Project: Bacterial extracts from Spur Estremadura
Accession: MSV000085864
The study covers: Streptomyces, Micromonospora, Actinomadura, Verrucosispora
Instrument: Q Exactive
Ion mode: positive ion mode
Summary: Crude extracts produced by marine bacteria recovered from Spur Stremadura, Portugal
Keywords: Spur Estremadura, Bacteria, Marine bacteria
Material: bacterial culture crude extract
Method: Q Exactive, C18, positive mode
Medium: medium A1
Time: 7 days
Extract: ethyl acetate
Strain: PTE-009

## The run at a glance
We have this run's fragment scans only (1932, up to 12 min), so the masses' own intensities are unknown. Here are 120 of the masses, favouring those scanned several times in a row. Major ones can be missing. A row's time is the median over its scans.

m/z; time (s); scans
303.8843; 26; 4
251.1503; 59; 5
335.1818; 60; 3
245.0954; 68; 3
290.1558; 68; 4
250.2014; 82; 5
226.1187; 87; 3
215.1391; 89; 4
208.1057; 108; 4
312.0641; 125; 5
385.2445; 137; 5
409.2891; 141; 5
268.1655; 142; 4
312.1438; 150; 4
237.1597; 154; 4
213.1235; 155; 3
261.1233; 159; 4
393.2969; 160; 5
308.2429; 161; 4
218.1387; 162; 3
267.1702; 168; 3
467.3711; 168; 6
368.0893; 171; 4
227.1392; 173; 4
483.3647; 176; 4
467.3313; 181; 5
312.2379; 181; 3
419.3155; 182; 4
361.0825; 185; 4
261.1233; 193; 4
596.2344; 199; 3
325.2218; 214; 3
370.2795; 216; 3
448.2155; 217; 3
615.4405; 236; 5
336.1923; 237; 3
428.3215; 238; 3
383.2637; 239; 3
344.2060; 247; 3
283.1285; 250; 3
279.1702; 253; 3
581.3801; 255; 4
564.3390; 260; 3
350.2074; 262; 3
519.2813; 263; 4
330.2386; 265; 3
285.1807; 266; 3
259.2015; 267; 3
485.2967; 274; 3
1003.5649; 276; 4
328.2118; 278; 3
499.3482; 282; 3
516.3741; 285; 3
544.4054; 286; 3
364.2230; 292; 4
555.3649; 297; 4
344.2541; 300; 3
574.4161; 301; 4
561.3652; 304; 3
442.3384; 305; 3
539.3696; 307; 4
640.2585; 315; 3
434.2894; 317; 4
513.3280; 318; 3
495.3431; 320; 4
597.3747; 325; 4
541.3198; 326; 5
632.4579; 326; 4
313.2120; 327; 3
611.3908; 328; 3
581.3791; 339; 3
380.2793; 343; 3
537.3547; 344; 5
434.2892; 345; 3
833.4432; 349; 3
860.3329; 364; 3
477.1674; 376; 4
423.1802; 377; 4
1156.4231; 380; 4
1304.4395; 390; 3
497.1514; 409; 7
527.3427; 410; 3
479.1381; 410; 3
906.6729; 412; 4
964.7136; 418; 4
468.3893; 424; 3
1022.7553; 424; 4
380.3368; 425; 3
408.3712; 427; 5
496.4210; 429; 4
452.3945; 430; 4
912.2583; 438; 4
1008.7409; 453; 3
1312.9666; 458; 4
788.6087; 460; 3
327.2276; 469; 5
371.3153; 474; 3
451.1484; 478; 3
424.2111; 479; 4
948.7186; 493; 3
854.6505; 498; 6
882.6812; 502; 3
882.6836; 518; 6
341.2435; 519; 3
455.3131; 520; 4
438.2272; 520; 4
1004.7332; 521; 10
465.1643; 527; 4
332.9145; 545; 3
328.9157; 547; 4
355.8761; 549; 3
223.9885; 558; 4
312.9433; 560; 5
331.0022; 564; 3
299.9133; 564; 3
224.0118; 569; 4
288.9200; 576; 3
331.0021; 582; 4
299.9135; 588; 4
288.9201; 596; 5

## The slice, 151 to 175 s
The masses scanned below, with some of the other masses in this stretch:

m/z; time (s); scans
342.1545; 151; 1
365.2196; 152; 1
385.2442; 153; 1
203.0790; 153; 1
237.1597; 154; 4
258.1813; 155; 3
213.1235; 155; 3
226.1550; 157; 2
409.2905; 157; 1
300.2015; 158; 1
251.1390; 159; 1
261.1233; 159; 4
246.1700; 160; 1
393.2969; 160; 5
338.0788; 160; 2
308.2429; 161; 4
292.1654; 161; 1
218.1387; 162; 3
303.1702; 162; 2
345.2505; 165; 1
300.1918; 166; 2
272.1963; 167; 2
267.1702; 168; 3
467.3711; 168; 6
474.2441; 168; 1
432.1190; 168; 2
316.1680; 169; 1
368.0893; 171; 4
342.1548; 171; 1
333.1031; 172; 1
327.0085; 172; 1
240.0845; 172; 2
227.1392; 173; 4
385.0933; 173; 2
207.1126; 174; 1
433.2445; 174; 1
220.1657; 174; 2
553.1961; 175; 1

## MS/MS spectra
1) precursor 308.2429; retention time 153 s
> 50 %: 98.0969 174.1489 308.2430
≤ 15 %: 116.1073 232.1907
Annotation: Likely formula C15H33NO5 ([M+H]+, ion C15H34NO5+). Likely class: Organooxygen compounds.
Fragment ions:
  98.0969 C6H12N+
  116.1073 C6H14NO+
  174.1489 C9H20NO2+
  232.1907 C12H26NO3+
  308.2430 precursor

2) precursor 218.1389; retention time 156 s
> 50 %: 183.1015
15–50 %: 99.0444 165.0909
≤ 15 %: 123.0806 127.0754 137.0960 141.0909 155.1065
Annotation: Likely formula C10H16O4 ([M+NH4]+, ion C10H20NO4+).
Candidates for C10H16O4 [M+NH4]+, with the chance of each:
  6,9-dioxo-decanoic acid, CC(=O)CCC(=O)CCCCC(=O)O 0.22
  other 0.78
Fragment ions:
  99.0444 C5H7O2+
  123.0806 C8H11O+
  127.0754 C7H11O2+
  137.0960 C9H13O+
  141.0909 C8H13O2+
  155.1065 C9H15O2+
  165.0909 C10H13O2+
  183.1015 C10H15O3+

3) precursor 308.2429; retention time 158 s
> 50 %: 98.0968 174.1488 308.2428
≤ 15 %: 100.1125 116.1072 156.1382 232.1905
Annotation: Likely formula C15H33NO5 ([M+H]+, ion C15H34NO5+). Likely class: Organooxygen compounds.
Fragment ions:
  98.0968 C6H12N+
  100.1125 C6H14N+
  116.1072 C6H14NO+
  156.1382 C9H18NO+
  174.1488 C9H20NO2+
  232.1905 C12H26NO3+
  308.2428 precursor

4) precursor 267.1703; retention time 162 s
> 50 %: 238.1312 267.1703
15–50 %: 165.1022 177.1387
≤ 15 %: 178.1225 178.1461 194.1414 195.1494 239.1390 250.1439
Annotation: Likely formula C14H22N2O3 ([M+H]+, ion C14H23N2O3+). Likely class: Benzene and substituted derivatives.
Fragment ions:
  165.1022 C9H13N2O+
  177.1387 C11H17N2+
  178.1225 C11H16NO+
  195.1494 C11H19N2O+
  239.1390 C12H19N2O3+
  250.1439 C14H20NO3+
  267.1703 precursor

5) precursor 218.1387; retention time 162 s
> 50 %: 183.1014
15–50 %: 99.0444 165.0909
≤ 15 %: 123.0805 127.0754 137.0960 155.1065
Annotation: Likely formula C10H16O4 ([M+NH4]+, ion C10H20NO4+).
Candidates for C10H16O4 [M+NH4]+, with the chance of each:
  6,9-dioxo-decanoic acid, CC(=O)CCC(=O)CCCCC(=O)O 0.22
  other 0.78
Fragment ions:
  99.0444 C5H7O2+
  123.0805 C8H11O+
  127.0754 C7H11O2+
  137.0960 C9H13O+
  155.1065 C9H15O2+
  165.0909 C10H13O2+
  183.1014 C10H15O3+

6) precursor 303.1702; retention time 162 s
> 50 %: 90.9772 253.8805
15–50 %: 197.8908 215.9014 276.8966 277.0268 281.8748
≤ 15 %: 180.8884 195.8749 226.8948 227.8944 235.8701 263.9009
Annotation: Ion formula probably C17H23N2O3+. A better scan would help confirm this. Much of the strong signal is not assigned to this ion.

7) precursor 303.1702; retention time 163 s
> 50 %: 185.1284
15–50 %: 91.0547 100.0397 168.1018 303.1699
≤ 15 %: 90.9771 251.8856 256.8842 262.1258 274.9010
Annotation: Likely formula C17H22N2O3 ([M+H]+, ion C17H23N2O3+). Likely class: Benzene and substituted derivatives.
Candidates for C17H22N2O3 [M+H]+, with the chance of each:
  O=C(Cc1ccccc1)NCCCCCN1C(=O)CCC1=O (in silico) 0.23
  other 0.77
Fragment ions:
  91.0547 C7H7+
  100.0397 C4H6NO2+
  168.1018 C9H14NO2+
  185.1284 C9H17N2O2+
  303.1699 precursor

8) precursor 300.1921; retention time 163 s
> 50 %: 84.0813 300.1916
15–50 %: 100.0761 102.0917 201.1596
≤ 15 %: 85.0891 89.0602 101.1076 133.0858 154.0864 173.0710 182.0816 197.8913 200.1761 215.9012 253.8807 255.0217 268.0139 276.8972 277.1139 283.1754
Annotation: Ion formula probably C14H26N3O4+.
Fragment ions:
  84.0813 C5H10N+
  100.0761 C5H10NO+
  101.1076 C5H13N2+
  102.0917 C5H12NO+
  154.0864 C8H12NO2+
  182.0816 C9H12NO3+
  200.1761 C10H22N3O+
  201.1596 C10H21N2O2+
  300.1916 precursor

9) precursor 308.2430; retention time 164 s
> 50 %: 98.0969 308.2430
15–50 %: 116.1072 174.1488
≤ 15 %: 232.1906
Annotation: Likely formula C15H33NO5 ([M+H]+, ion C15H34NO5+). Likely class: Organooxygen compounds.
Fragment ions:
  98.0969 C6H12N+
  116.1072 C6H14NO+
  174.1488 C9H20NO2+
  232.1906 C12H26NO3+
  308.2430 precursor

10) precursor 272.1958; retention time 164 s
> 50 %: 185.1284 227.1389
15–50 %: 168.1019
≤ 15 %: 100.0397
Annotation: Mass differences fit C2H7N to 227.1389. Tentative formulas, best first: C13H26N3O3+ 0.54. If right, neutral C13H25N3O3, [M+H]+. Under C13H26N3O3+: fragments: 227.1389 C11H19N2O3+, 185.1284 C9H17N2O2+, 168.1019 C9H14NO2+, 100.0397 C4H6NO2+.

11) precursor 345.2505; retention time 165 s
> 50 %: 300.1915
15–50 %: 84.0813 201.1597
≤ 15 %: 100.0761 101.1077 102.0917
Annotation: Mass differences fit C2H7N to 300.1915. Fragments with one fitting formula: 84.0813 C5H10N+. Often a marker: 84.0813 (lysine or pipecolate immonium); isomers are possible. Tentative formulas, best first: C16H33N4O4+ 0.36.

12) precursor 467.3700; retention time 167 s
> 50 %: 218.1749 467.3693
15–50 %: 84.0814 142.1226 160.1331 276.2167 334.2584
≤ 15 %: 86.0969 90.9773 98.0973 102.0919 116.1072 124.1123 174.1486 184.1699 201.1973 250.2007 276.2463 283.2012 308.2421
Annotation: Fragments with one fitting formula: 98.0973 C6H12N+, 86.0969 C5H12N+, 84.0814 C5H10N+. Often a marker: 84.0814 (lysine or pipecolate immonium); isomers are possible.

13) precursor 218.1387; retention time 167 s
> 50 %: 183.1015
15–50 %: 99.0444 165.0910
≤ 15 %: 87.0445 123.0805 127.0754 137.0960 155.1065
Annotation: Likely formula C10H16O4 ([M+NH4]+, ion C10H20NO4+).
Candidates for C10H16O4 [M+NH4]+, with the chance of each:
  6,9-dioxo-decanoic acid, CC(=O)CCC(=O)CCCCC(=O)O 0.22
  other 0.78
Fragment ions:
  87.0445 C4H7O2+
  99.0444 C5H7O2+
  123.0805 C8H11O+
  127.0754 C7H11O2+
  137.0960 C9H13O+
  155.1065 C9H15O2+
  165.0910 C10H13O2+
  183.1015 C10H15O3+

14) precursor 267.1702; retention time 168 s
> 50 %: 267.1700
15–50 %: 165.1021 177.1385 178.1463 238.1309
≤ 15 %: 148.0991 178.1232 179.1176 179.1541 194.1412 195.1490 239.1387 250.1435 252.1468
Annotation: Likely formula C14H22N2O3 ([M+H]+, ion C14H23N2O3+). Likely class: Benzene and substituted derivatives.
Fragment ions:
  165.1021 C9H13N2O+
  177.1385 C11H17N2+
  178.1232 C11H16NO+
  179.1176 C10H15N2O+
  179.1541 C11H19N2+
  195.1490 C11H19N2O+
  239.1387 C12H19N2O3+
  250.1435 C14H20NO3+
  267.1700 precursor

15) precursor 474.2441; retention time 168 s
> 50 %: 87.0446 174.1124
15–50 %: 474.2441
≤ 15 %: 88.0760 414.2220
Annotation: Fragments with one fitting formula: 88.0760 C4H10NO+, 87.0446 C4H7O2+. Tentative formulas, best first: C19H41NO10P+ 0.10.

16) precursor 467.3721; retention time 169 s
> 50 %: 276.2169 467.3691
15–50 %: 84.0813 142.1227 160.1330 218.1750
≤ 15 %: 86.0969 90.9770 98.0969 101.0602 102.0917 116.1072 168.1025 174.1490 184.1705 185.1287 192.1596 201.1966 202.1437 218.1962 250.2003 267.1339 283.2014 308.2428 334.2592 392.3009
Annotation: Fragments with one fitting formula: 98.0969 C6H12N+, 86.0969 C5H12N+, 84.0813 C5H10N+. Often a marker: 84.0813 (lysine or pipecolate immonium); isomers are possible.

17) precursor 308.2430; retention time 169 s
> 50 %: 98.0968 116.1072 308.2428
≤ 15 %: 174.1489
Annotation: Likely formula C15H33NO5 ([M+H]+, ion C15H34NO5+). Likely class: Organooxygen compounds.
Fragment ions:
  98.0968 C6H12N+
  116.1072 C6H14NO+
  174.1489 C9H20NO2+
  308.2428 precursor

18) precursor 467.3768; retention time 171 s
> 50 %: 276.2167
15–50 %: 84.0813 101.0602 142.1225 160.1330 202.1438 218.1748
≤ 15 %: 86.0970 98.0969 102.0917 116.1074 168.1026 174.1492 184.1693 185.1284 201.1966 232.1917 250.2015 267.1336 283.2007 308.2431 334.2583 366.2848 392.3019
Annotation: Fragments with one fitting formula: 98.0969 C6H12N+, 86.0970 C5H12N+, 84.0813 C5H10N+. Often a marker: 84.0813 (lysine or pipecolate immonium); isomers are possible.

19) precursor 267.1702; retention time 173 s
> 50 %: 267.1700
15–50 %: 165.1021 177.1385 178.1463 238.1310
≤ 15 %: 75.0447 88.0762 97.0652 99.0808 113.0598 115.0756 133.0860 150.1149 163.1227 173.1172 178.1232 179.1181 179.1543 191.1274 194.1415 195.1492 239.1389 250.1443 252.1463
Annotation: Likely formula C14H22N2O3 ([M+H]+, ion C14H23N2O3+). Likely class: Benzene and substituted derivatives.
Fragment ions:
  75.0447 C3H7O2+
  88.0762 C4H10NO+
  97.0652 C6H9O+
  99.0808 C6H11O+
  113.0598 C6H9O2+
  115.0756 C6H11O2+
  163.1227 C10H15N2+
  165.1021 C9H13N2O+
  173.1172 C9H17O3+
  177.1385 C11H17N2+
  178.1232 C11H16NO+
  179.1181 C10H15N2O+
  179.1543 C11H19N2+
  195.1492 C11H19N2O+
  239.1389 C12H19N2O3+
  250.1443 C14H20NO3+
  267.1700 precursor

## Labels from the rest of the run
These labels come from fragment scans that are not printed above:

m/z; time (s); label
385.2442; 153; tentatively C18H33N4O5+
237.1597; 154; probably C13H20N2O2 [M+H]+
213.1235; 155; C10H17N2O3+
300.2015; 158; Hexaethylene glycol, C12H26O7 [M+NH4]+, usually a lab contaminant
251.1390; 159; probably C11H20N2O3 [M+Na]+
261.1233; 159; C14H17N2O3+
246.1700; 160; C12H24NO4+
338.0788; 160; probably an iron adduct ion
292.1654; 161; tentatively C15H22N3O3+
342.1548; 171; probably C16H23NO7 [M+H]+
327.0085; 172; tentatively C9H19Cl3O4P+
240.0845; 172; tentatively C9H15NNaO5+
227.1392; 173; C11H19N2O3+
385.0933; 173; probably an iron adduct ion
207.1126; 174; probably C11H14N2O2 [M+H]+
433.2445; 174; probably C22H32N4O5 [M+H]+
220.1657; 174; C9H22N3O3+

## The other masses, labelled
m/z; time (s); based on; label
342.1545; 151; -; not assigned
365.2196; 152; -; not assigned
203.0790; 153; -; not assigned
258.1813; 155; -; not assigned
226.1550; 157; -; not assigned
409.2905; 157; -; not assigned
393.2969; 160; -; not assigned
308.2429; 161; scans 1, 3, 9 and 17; probably C15H33NO5 [M+H]+
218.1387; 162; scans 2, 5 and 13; probably C10H16O4 [M+NH4]+
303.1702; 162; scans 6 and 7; probably C17H22N2O3 [M+H]+
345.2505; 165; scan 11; not assigned
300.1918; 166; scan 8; tentatively C14H26N3O4+
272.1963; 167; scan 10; not assigned
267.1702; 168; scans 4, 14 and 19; probably C14H22N2O3 [M+H]+
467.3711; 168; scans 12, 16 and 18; not assigned
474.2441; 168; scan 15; not assigned
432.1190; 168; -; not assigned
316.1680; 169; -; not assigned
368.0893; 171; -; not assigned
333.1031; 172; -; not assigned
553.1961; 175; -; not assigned